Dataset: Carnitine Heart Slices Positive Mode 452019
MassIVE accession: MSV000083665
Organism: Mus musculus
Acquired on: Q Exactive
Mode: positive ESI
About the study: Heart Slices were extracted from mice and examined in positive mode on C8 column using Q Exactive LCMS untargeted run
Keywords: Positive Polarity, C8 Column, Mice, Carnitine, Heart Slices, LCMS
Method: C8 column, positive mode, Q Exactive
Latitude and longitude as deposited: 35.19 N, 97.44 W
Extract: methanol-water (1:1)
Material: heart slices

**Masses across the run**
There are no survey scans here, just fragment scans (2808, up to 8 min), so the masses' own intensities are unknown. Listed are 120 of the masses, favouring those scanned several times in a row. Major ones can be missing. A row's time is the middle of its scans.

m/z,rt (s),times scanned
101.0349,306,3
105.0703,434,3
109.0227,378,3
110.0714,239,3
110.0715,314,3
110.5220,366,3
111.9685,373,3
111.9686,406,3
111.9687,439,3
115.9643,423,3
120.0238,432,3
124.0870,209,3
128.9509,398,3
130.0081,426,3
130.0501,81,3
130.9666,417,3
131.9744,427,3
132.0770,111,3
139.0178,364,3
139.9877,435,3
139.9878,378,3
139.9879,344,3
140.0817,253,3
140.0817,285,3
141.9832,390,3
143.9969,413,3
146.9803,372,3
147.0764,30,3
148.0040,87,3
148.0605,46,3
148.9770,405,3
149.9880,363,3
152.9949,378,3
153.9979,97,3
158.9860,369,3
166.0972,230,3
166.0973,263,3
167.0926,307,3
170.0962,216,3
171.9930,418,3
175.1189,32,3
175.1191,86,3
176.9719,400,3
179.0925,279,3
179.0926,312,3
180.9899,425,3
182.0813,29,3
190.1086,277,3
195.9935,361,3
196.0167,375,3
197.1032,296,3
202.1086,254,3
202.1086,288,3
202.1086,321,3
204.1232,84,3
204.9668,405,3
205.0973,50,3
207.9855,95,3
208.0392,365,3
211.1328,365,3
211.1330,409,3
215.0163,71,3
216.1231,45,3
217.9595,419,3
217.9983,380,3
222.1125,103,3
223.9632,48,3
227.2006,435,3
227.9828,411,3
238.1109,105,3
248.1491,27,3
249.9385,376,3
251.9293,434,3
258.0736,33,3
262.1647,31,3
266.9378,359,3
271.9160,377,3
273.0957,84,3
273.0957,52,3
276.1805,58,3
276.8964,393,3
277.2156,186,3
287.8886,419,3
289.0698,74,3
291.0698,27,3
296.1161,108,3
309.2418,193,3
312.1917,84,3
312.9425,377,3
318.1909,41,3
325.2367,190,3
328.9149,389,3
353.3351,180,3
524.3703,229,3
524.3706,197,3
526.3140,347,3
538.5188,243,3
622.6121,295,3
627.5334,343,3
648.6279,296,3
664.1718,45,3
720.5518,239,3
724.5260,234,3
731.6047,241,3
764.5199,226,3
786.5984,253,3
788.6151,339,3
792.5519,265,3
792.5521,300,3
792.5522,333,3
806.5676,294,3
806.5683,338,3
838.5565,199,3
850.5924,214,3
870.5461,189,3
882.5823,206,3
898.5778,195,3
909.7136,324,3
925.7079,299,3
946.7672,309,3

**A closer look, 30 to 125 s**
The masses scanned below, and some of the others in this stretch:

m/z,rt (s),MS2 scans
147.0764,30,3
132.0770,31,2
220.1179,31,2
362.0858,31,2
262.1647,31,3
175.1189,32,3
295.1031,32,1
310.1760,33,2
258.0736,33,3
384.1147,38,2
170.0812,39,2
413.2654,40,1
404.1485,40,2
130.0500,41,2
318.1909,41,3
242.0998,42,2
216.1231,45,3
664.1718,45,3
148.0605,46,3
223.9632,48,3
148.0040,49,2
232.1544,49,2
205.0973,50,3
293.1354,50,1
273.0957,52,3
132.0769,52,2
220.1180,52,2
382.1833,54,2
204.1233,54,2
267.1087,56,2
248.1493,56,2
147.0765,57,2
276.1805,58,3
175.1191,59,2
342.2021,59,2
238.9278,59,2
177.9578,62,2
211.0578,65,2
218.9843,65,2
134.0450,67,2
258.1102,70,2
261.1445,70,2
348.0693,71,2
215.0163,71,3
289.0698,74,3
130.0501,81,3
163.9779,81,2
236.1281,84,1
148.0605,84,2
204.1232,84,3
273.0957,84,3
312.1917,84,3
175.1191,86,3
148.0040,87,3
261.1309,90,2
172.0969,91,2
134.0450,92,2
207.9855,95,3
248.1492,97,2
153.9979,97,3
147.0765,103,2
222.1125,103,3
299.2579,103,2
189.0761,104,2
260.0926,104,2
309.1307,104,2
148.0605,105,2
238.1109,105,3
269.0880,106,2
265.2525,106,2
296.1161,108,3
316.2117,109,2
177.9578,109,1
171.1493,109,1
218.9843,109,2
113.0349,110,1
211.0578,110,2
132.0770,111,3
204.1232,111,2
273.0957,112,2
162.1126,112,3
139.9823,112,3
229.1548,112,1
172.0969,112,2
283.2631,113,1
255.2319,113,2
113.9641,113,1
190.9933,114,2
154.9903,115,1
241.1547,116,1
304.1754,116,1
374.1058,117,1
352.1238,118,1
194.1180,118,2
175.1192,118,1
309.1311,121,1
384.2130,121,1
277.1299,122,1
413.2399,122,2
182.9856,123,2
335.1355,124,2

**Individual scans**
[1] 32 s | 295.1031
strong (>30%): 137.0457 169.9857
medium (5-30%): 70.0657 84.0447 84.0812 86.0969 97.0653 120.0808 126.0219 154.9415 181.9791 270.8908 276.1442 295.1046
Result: Best ion formula, uncertain: C12H15N4O5+. Estimated probability 0.54.
Possible structures for C12H14N4O5 [M+H]+ (probability): 0.10 7-nitrobenzoxadiazole-6-aminohexanoic acid, O=C(O)CCCCCNc1ccc([N+](=O)[O-])c2nonc12 | 0.07 O=c1[nH]cnc2c1ncn2C1OC2(CO)CCOC2C1O | 0.03 COC(=O)C1CC(n2cnc3c(=O)[nH]cnc32)OC1CO | 0.80 other
Peaks: m/z 70.0657 C4H8N+ | m/z 84.0447 C4H6NO+ | m/z 84.0812 C5H10N+ | m/z 97.0653 C6H9O+ (C6H6N4O4 lost) | m/z 120.0808 C8H10N+ (C4H5N3O5 lost) | m/z 295.1046 precursor

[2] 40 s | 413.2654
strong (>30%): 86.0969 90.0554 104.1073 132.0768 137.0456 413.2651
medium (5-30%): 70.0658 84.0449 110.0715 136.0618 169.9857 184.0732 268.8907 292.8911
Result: Low-mass fragments fit 104.1073 C5H14NO+, 90.0554 C3H8NO2+, 86.0969 C5H12N+, 84.0449 C4H6NO+, 70.0658 C4H8N+. Often a marker: 104.1073 (choline), 84.0449 (glutamate or glutamine fragment), 70.0658 (proline immonium); isomers are possible.

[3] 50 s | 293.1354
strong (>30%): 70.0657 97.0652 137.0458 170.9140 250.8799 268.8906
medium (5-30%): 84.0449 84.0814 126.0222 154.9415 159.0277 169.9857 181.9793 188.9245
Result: Low-mass fragments fit 84.0814 C5H10N+, 84.0449 C4H6NO+, 70.0657 C4H8N+. Often a marker: 84.0814 (lysine or pipecolate immonium), 84.0449 (glutamate or glutamine fragment), 70.0657 (proline immonium); isomers are possible.

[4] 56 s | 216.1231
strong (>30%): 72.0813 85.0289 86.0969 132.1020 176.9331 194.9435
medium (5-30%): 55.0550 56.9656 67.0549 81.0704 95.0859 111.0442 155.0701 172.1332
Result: C10H18NO4+; most likely C10H17NO4 as [M+H]+. No structure assigned. Estimated probability 0.75.
Peaks: m/z 55.0550 C4H7+ (C6H11NO4 lost) | m/z 67.0549 C5H7+ (C5H11NO4 lost) | m/z 72.0813 C4H10N+ (C6H8O4 lost) | m/z 81.0704 C6H9+ (C4H9NO4 lost) | m/z 85.0289 C4H5O2+ (C6H13NO2 lost) | m/z 86.0969 C5H12N+ (C5H6O4 lost) | m/z 95.0859 C7H11+ (C3H7NO4 lost) | m/z 111.0442 C6H7O2+ (C4H11NO2 lost) | m/z 132.1020 C6H14NO2+ (C4H4O2 lost) | m/z 155.0701 C8H11O3+ (C2H7NO lost) | m/z 172.1332 C9H18NO2+ (CO2 lost)

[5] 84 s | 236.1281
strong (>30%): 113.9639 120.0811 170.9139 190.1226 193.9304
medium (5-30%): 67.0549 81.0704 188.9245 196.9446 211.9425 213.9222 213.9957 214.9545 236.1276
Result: C13H18NO3+; most likely C13H17NO3 as [M+H]+. No structure assigned.

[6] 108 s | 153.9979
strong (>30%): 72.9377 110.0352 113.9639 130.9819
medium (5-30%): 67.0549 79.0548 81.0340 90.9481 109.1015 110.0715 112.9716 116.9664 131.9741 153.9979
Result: Not annotated.

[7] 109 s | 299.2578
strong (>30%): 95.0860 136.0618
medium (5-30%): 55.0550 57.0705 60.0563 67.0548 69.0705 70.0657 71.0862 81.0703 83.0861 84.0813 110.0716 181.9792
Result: Low-mass fragments fit 95.0860 C7H11+, 84.0813 C5H10N+, 83.0861 C6H11+, 81.0703 C6H9+, 71.0862 C5H11+, 70.0657 C4H8N+, 69.0705 C5H9+, 67.0548 C5H7+, 57.0705 C4H9+, 55.0550 C4H7+. Often a marker: 84.0813 (lysine or pipecolate immonium), 70.0657 (proline immonium); isomers are possible.

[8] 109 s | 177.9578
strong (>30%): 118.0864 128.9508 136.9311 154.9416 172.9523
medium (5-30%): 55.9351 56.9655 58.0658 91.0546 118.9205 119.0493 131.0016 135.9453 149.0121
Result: Unknown.

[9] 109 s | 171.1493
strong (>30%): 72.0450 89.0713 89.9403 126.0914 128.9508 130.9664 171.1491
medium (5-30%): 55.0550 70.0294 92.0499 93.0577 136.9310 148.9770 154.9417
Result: C9H19N2O+; most likely C9H18N2O as [M+H]+. No structure assigned. A better scan would help confirm this. Estimated probability 0.74.
Peaks: m/z 55.0550 C4H7+ (C5H12N2O lost) | m/z 70.0294 C3H4NO+ (C6H15N lost) | m/z 72.0450 C3H6NO+ (C6H13N lost) | m/z 89.0713 C3H9N2O+ (C6H10 lost) | m/z 92.0499 C6H6N+ | m/z 93.0577 C6H7N+• | m/z 126.0914 C7H12NO+ (C2H7N lost) | m/z 171.1491 precursor

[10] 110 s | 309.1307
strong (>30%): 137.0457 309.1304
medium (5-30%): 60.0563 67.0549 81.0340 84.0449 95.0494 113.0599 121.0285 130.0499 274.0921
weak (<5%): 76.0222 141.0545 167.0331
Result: Best ion formula, uncertain: C14H22NaO6+. Another ion of the same compound would help confirm this. Estimated probability 0.88.
Peaks: m/z 67.0549 C5H7+ | m/z 81.0340 C5H5O+ | m/z 95.0494 C6H7O+ | m/z 113.0599 C6H9O2+ (C8H13NaO4 lost) | m/z 121.0285 C7H5O2+ | m/z 137.0457 C4H9O5+ (C10H13NaO lost) | m/z 141.0545 C7H9O3+ (C7H13NaO3 lost) | m/z 309.1304 precursor

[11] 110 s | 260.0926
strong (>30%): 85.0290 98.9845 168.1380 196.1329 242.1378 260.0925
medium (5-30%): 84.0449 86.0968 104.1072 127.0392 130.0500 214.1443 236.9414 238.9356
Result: Low-mass fragments fit 104.1072 C5H14NO+, 85.0290 C4H5O2+, 84.0449 C4H6NO+. Often a marker: 104.1072 (choline), 84.0449 (glutamate or glutamine fragment); isomers are possible.

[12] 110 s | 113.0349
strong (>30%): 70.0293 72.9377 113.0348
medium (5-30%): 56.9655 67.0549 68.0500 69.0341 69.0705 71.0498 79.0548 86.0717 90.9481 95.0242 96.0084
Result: Composition C4H5N2O2+; not identified further.

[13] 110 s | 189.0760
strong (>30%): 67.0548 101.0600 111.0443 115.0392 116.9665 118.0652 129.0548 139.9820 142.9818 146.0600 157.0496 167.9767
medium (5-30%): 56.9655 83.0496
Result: Neutral losses: CH4O to 157.0496, C2H4O2 to 129.0548. Low-mass fragments fit 118.0652 C8H8N+, 115.0392 C5H7O3+, 83.0496 C5H7O+, 67.0548 C5H7+.

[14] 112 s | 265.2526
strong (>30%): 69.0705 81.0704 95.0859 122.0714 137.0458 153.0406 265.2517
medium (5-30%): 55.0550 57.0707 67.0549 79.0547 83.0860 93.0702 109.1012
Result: Low-mass fragments fit 109.1012 C8H13+, 95.0859 C7H11+, 93.0702 C7H9+, 83.0860 C6H11+, 81.0704 C6H9+, 79.0547 C6H7+, 69.0705 C5H9+, 67.0549 C5H7+, 57.0707 C4H9+, 55.0550 C4H7+.

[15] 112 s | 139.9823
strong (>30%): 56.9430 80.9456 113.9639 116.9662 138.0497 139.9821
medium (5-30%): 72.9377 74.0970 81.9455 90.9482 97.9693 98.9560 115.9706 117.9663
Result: Likely inorganic or metal-containing ion. Estimated probability 0.80.

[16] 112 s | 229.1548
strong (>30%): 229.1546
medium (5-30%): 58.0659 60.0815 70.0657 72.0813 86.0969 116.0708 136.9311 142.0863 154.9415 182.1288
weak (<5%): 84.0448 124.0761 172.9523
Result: Best ion formula, uncertain: C11H21N2O3+. Estimated probability 0.69.
Peaks: m/z 58.0659 C3H8N+ (C8H13NO3 lost) | m/z 60.0815 C3H10N+ (C8H11NO3 lost) | m/z 70.0657 C4H8N+ (C7H13NO3 lost) | m/z 72.0813 C4H10N+ (C7H11NO3 lost) | m/z 84.0448 C4H6NO+ (C7H15NO2 lost) | m/z 86.0969 C5H12N+ (C6H9NO3 lost) | m/z 116.0708 C5H10NO2+ (C6H11NO lost) | m/z 124.0761 C7H10NO+ (C4H11NO2 lost) | m/z 142.0863 C7H12NO2+ (C4H9NO lost) | m/z 229.1546 precursor

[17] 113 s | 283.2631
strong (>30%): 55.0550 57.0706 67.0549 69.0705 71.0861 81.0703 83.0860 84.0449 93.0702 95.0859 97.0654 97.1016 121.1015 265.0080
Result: Low-mass fragments fit 97.1016 C7H13+, 97.0654 C6H9O+, 95.0859 C7H11+, 83.0860 C6H11+, 81.0703 C6H9+, 71.0861 C5H11+, 69.0705 C5H9+, 67.0549 C5H7+, 57.0706 C4H9+, 55.0550 C4H7+.

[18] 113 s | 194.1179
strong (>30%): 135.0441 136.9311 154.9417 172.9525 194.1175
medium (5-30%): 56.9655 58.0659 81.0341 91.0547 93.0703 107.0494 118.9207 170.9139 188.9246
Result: C11H16NO2+; most likely C11H15NO2 as [M+H]+. No structure assigned.

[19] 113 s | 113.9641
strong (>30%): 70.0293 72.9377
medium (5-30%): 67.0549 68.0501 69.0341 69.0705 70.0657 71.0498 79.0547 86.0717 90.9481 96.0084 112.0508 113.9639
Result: Unknown.

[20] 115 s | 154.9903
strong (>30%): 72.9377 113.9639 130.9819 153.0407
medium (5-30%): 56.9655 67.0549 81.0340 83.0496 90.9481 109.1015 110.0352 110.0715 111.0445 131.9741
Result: Likely iron adduct ion: FeC4H7N2O+. A better scan would help confirm this. Estimated probability 0.92.

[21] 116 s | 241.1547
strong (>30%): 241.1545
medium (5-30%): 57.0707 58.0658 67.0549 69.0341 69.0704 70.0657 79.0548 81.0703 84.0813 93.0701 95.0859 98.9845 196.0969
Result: Best ion formula, uncertain: C12H21N2O3+. Another ion of the same compound would help confirm this. Estimated probability 0.86.
Peaks: m/z 57.0707 C4H9+ (C8H12N2O3 lost) | m/z 58.0658 C3H8N+ (C9H13NO3 lost) | m/z 67.0549 C5H7+ (C7H14N2O3 lost) | m/z 69.0341 C4H5O+ (C8H16N2O2 lost) | m/z 69.0704 C5H9+ (C7H12N2O3 lost) | m/z 70.0657 C4H8N+ (C8H13NO3 lost) | m/z 79.0548 C6H7+ (C6H14N2O3 lost) | m/z 81.0703 C6H9+ (C6H12N2O3 lost) | m/z 84.0813 C5H10N+ (C7H11NO3 lost) | m/z 93.0701 C7H9+ (C5H12N2O3 lost) | m/z 95.0859 C7H11+ (C5H10N2O3 lost) | m/z 196.0969 C10H14NO3+ (C2H7N lost) | m/z 241.1545 precursor

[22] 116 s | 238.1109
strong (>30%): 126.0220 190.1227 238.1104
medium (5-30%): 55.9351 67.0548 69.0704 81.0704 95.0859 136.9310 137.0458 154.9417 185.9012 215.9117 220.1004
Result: Neutral losses: H2O to 220.1004. Low-mass fragments fit 95.0859 C7H11+, 81.0704 C6H9+, 69.0704 C5H9+, 67.0548 C5H7+.

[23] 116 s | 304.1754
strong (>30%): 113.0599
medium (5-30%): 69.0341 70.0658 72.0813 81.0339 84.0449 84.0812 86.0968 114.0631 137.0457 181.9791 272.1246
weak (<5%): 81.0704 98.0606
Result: Best ion formula, uncertain: C14H26NO6+. Estimated probability 0.80.
Peaks: m/z 69.0341 C4H5O+ | m/z 70.0658 C4H8N+ | m/z 72.0813 C4H10N+ | m/z 81.0339 C5H5O+ | m/z 81.0704 C6H9+ | m/z 84.0449 C4H6NO+ | m/z 84.0812 C5H10N+ | m/z 86.0968 C5H12N+ | m/z 98.0606 C5H8NO+ | m/z 113.0599 C6H9O2+ (C8H17NO4 lost) | m/z 137.0457 C4H9O5+ (C10H17NO lost)

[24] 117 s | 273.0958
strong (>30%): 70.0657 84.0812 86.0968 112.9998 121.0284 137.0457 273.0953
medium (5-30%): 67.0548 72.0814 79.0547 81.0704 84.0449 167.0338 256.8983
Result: Low-mass fragments fit 86.0968 C5H12N+, 84.0812 C5H10N+, 84.0449 C4H6NO+, 81.0704 C6H9+, 79.0547 C6H7+, 72.0814 C4H10N+, 70.0657 C4H8N+, 67.0548 C5H7+. Often a marker: 86.0968 (leucine or isoleucine immonium), 84.0812 (lysine or pipecolate immonium), 84.0449 (glutamate or glutamine fragment); isomers are possible.

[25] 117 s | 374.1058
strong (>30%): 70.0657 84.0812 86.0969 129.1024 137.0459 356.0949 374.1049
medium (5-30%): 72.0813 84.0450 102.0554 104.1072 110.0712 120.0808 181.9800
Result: [M+Na]+ of C13H21NO10; a weak lead is CC(=O)NC1C(O)CC(O)(C(=O)O)OC1C(O)C(CO)OC(C)=O or something close to it. A better scan would help confirm this. Estimated probability 0.50.
Peaks: m/z 70.0657 C4H8N+ | m/z 72.0813 C4H10N+ | m/z 84.0450 C4H6NO+ | m/z 84.0812 C5H10N+ | m/z 86.0969 C5H12N+ | m/z 102.0554 C4H8NO2+ | m/z 104.1072 C5H14NO+ | m/z 120.0808 C8H10N+ | m/z 356.0949 C13H19NNaO9+ (H2O lost) | m/z 374.1049 precursor

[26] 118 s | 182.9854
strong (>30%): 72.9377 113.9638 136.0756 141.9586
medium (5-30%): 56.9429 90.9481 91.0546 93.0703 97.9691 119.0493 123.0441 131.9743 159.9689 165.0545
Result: Likely inorganic or metal-containing ion. Estimated probability 0.80.

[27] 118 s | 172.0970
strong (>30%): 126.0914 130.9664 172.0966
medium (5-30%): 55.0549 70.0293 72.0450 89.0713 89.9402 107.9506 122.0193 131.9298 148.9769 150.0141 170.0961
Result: Best ion formula, uncertain: C8H14NO3+.

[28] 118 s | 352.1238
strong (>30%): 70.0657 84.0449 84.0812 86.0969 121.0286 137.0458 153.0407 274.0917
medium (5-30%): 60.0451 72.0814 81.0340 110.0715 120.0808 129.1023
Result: Elutes with scan 25, and together they fit one molecule, C13H21NO10, as [M+Na]+ there and [M+H]+ here. The ion is then C13H22NO10+.
Possible structures for C13H21NO10 [M+H]+ (probability): 0.10 N-Acetyl-9-O-acetylneuraminic acid, CC(=O)NC1C(O)CC(O)(C(=O)O)OC1C(O)C(O)COC(C)=O | 0.06 CC(=O)NC1C(OC(C)=O)CC(O)(C(=O)O)OC1C(O)C(O)CO | 0.05 7-O-Acetyl-N-acetylneuraminic acid, CC(=O)NC1C(O)CC(O)(C(=O)O)OC1C(OC(C)=O)C(O)CO | 0.79 other
Peaks: m/z 60.0451 C2H6NO+ | m/z 70.0657 C4H8N+ | m/z 72.0814 C4H10N+ | m/z 81.0340 C5H5O+ | m/z 84.0449 C4H6NO+ | m/z 84.0812 C5H10N+ | m/z 86.0969 C5H12N+ | m/z 120.0808 C8H10N+ | m/z 121.0286 C7H5O2+ | m/z 137.0458 C4H9O5+ | m/z 153.0407 C4H9O6+ (C9H13NO4 lost) | m/z 274.0917 C11H16NO7+ (C2H6O3 lost)

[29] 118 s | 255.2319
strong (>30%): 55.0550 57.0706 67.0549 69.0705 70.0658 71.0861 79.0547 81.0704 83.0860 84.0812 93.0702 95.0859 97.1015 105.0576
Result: Low-mass fragments fit 97.1015 C7H13+, 95.0859 C7H11+, 83.0860 C6H11+, 81.0704 C6H9+, 71.0861 C5H11+, 69.0705 C5H9+, 67.0549 C5H7+, 57.0706 C4H9+, 55.0550 C4H7+.

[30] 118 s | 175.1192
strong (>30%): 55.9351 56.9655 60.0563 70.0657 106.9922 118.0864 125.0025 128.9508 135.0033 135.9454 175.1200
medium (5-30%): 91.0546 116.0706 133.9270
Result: Composition C6H15N4O2+; not identified further. Some main peaks are unassigned, so the spectrum may be mixed.

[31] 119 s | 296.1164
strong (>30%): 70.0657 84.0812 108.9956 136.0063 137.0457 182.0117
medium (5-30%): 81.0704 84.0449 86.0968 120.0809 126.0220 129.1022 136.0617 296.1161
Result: Low-mass fragments fit 120.0809 C8H10N+, 86.0968 C5H12N+, 84.0812 C5H10N+, 84.0449 C4H6NO+, 81.0704 C6H9+, 70.0657 C4H8N+. Often a marker: 120.0809 (phenylalanine immonium), 84.0812 (lysine or pipecolate immonium), 84.0449 (glutamate or glutamine fragment); isomers are possible. Ranked ion formulas (unconfirmed): C11H22NO6S+, score 0.21.

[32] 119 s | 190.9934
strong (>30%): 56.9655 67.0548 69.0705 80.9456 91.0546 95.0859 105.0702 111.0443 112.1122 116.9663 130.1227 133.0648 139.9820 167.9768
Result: Likely inorganic or metal-containing ion. A better scan would help confirm this. Estimated probability 0.78.

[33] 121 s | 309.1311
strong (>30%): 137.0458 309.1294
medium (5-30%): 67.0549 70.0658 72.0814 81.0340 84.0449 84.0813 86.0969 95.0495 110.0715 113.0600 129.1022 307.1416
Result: Low-mass fragments fit 95.0495 C6H7O+, 86.0969 C5H12N+, 84.0813 C5H10N+, 84.0449 C4H6NO+, 81.0340 C5H5O+, 72.0814 C4H10N+, 70.0658 C4H8N+, 67.0549 C5H7+. Often a marker: 86.0969 (leucine or isoleucine immonium), 84.0813 (lysine or pipecolate immonium), 84.0449 (glutamate or glutamine fragment); isomers are possible.

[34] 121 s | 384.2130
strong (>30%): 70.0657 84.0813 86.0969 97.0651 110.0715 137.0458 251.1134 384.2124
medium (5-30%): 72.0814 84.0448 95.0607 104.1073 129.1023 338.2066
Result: Ranked ion formulas (unconfirmed): C18H30N3O6+, score 0.83. The first would be C18H29N3O6 as [M+H]+. If C18H30N3O6+: fragments: 338.2066 C17H28N3O4+, 137.0458 C4H9O5+, 129.1023 C6H13N2O+, 110.0715 C5H8N3+, 104.1073 C5H14NO+, 97.0651 C6H9O+, 95.0607 C5H7N2+, 86.0969 C5H12N+, 84.0813 C5H10N+, 84.0448 C4H6NO+, 72.0814 C4H10N+, 70.0657 C4H8N+.

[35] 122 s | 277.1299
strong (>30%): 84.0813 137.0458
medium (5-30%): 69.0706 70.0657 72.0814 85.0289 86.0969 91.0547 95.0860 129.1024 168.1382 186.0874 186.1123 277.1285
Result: Low-mass fragments fit 95.0860 C7H11+, 91.0547 C7H7+, 86.0969 C5H12N+, 85.0289 C4H5O2+, 84.0813 C5H10N+, 72.0814 C4H10N+, 70.0657 C4H8N+, 69.0706 C5H9+. Often a marker: 91.0547 (benzyl or tropylium), 86.0969 (leucine or isoleucine immonium), 84.0813 (lysine or pipecolate immonium); isomers are possible. Ranked ion formulas (unconfirmed): C13H17N4O3+, score 0.16.

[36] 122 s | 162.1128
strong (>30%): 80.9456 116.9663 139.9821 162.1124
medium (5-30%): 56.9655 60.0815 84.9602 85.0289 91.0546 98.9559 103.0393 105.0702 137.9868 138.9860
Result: Composition C7H16NO3+; not identified further. Some main peaks are unassigned, so the spectrum may be mixed.

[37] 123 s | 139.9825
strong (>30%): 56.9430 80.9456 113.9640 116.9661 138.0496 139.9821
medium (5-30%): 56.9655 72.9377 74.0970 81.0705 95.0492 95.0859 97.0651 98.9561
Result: Likely inorganic or metal-containing ion. A better scan would help confirm this. Estimated probability 0.78.

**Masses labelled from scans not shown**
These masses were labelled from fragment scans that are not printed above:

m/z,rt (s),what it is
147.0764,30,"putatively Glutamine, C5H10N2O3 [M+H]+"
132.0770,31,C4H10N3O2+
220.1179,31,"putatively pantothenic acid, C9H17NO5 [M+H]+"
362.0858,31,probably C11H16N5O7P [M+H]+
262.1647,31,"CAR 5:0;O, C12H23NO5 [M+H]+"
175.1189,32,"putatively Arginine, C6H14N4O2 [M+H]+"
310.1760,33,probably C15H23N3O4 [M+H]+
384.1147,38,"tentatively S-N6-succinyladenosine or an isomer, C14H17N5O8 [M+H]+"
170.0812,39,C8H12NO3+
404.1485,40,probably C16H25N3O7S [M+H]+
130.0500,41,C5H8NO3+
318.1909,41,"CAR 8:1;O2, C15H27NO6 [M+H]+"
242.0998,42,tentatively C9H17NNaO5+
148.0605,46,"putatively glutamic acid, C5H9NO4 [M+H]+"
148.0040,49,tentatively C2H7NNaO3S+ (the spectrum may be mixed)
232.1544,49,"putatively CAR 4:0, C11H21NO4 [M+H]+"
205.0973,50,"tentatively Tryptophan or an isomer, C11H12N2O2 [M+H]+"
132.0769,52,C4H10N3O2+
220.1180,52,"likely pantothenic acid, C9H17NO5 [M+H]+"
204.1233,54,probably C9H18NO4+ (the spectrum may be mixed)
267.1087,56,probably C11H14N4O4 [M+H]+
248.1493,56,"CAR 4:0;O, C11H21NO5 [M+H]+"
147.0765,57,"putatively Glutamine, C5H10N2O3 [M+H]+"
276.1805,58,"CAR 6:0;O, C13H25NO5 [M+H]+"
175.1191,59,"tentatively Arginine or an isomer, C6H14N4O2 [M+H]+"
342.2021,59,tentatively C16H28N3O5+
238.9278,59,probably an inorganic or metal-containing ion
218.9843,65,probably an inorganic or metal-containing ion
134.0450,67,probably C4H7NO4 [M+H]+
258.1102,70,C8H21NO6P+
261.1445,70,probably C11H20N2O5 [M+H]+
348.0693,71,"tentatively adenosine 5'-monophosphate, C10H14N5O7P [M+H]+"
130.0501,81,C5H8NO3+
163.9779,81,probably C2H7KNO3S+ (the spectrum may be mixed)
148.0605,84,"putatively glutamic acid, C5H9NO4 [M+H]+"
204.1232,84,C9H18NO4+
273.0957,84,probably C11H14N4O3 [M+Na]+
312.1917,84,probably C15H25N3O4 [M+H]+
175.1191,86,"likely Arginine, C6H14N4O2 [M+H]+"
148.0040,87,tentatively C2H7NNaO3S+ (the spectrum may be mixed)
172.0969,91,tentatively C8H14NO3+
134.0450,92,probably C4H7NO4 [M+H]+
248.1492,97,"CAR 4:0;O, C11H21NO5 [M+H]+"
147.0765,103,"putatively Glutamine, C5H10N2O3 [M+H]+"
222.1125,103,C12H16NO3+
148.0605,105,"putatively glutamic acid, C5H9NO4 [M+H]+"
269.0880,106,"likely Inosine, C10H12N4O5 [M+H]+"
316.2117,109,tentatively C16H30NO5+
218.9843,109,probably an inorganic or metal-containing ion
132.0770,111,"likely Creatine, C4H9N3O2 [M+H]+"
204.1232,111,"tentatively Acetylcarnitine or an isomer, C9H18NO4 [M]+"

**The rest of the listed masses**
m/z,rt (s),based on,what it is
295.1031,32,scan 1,tentatively C12H15N4O5+
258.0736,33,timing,probably [M+K]+ of the molecule that gives 220.1179 (putatively pantothenic acid)
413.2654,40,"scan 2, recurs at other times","unknown (perhaps background, or a peak's tail)"
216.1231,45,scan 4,probably C10H17NO4 [M+H]+
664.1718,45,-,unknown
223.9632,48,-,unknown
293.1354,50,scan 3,unknown
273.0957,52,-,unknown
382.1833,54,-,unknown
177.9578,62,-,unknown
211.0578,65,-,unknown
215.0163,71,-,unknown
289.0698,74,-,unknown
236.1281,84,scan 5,probably C13H17NO3 [M+H]+
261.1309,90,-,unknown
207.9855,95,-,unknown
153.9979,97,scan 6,unknown
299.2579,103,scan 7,unknown
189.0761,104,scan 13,unknown
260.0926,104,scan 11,unknown
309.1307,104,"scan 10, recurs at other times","tentatively C14H22NaO6+ (perhaps background, or a peak's tail)"
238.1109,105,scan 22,unknown
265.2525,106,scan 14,unknown
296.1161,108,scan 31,unknown
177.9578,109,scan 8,unknown
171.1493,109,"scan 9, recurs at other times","probably C9H18N2O [M+H]+ (perhaps background, or a peak's tail)"
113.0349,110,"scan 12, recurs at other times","probably C4H5N2O2+ (perhaps background, or a peak's tail)"
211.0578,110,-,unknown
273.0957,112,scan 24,unknown
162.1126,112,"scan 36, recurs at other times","probably C7H16NO3+ (the spectrum may be mixed) (perhaps background, or a peak's tail)"
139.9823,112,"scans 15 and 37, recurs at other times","probably an inorganic or metal-containing ion (perhaps background, or a peak's tail)"
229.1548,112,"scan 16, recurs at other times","tentatively C11H21N2O3+ (perhaps background, or a peak's tail)"
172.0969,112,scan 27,tentatively C8H14NO3+
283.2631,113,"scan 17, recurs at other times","unknown (perhaps background, or a peak's tail)"
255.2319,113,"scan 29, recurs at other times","unknown (perhaps background, or a peak's tail)"
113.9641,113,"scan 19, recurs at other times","unknown (perhaps background, or a peak's tail)"
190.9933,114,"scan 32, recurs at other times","probably an inorganic or metal-containing ion (perhaps background, or a peak's tail)"
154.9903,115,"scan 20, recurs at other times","probably an iron adduct ion (perhaps background, or a peak's tail)"
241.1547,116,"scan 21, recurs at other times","tentatively C12H21N2O3+ (perhaps background, or a peak's tail)"
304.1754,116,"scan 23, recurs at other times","tentatively C14H26NO6+ (perhaps background, or a peak's tail)"
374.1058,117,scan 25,"tentatively CC(=O)NC1C(O)CC(O)(C(=O)O)OC1C(O)C(CO)OC(C)=O or an isomer, C13H21NO10 [M+Na]+"
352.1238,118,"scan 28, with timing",probably [M+H]+ of the molecule that gives 374.1058 (C13H21NO10)
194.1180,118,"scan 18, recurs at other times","probably C11H15NO2 [M+H]+ (perhaps background, or a peak's tail)"
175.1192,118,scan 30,probably C6H15N4O2+ (the spectrum may be mixed)
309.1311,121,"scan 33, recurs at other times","unknown (perhaps background, or a peak's tail)"
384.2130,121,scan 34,unknown
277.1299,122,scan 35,unknown
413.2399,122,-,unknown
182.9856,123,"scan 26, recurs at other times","probably an inorganic or metal-containing ion (perhaps background, or a peak's tail)"
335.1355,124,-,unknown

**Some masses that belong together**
- At 31 s, 2 masses probably come from one molecule, putatively pantothenic acid (C9H17NO5): 220.1179 [M+H]+ and 258.0736 [M+K]+.
- At 117 s, 2 masses probably come from one molecule, tentatively CC(=O)NC1C(O)CC(O)(C(=O)O)OC1C(O)C(CO)OC(C)=O or an isomer (C13H21NO10): 374.1058 [M+Na]+ and 352.1238 [M+H]+.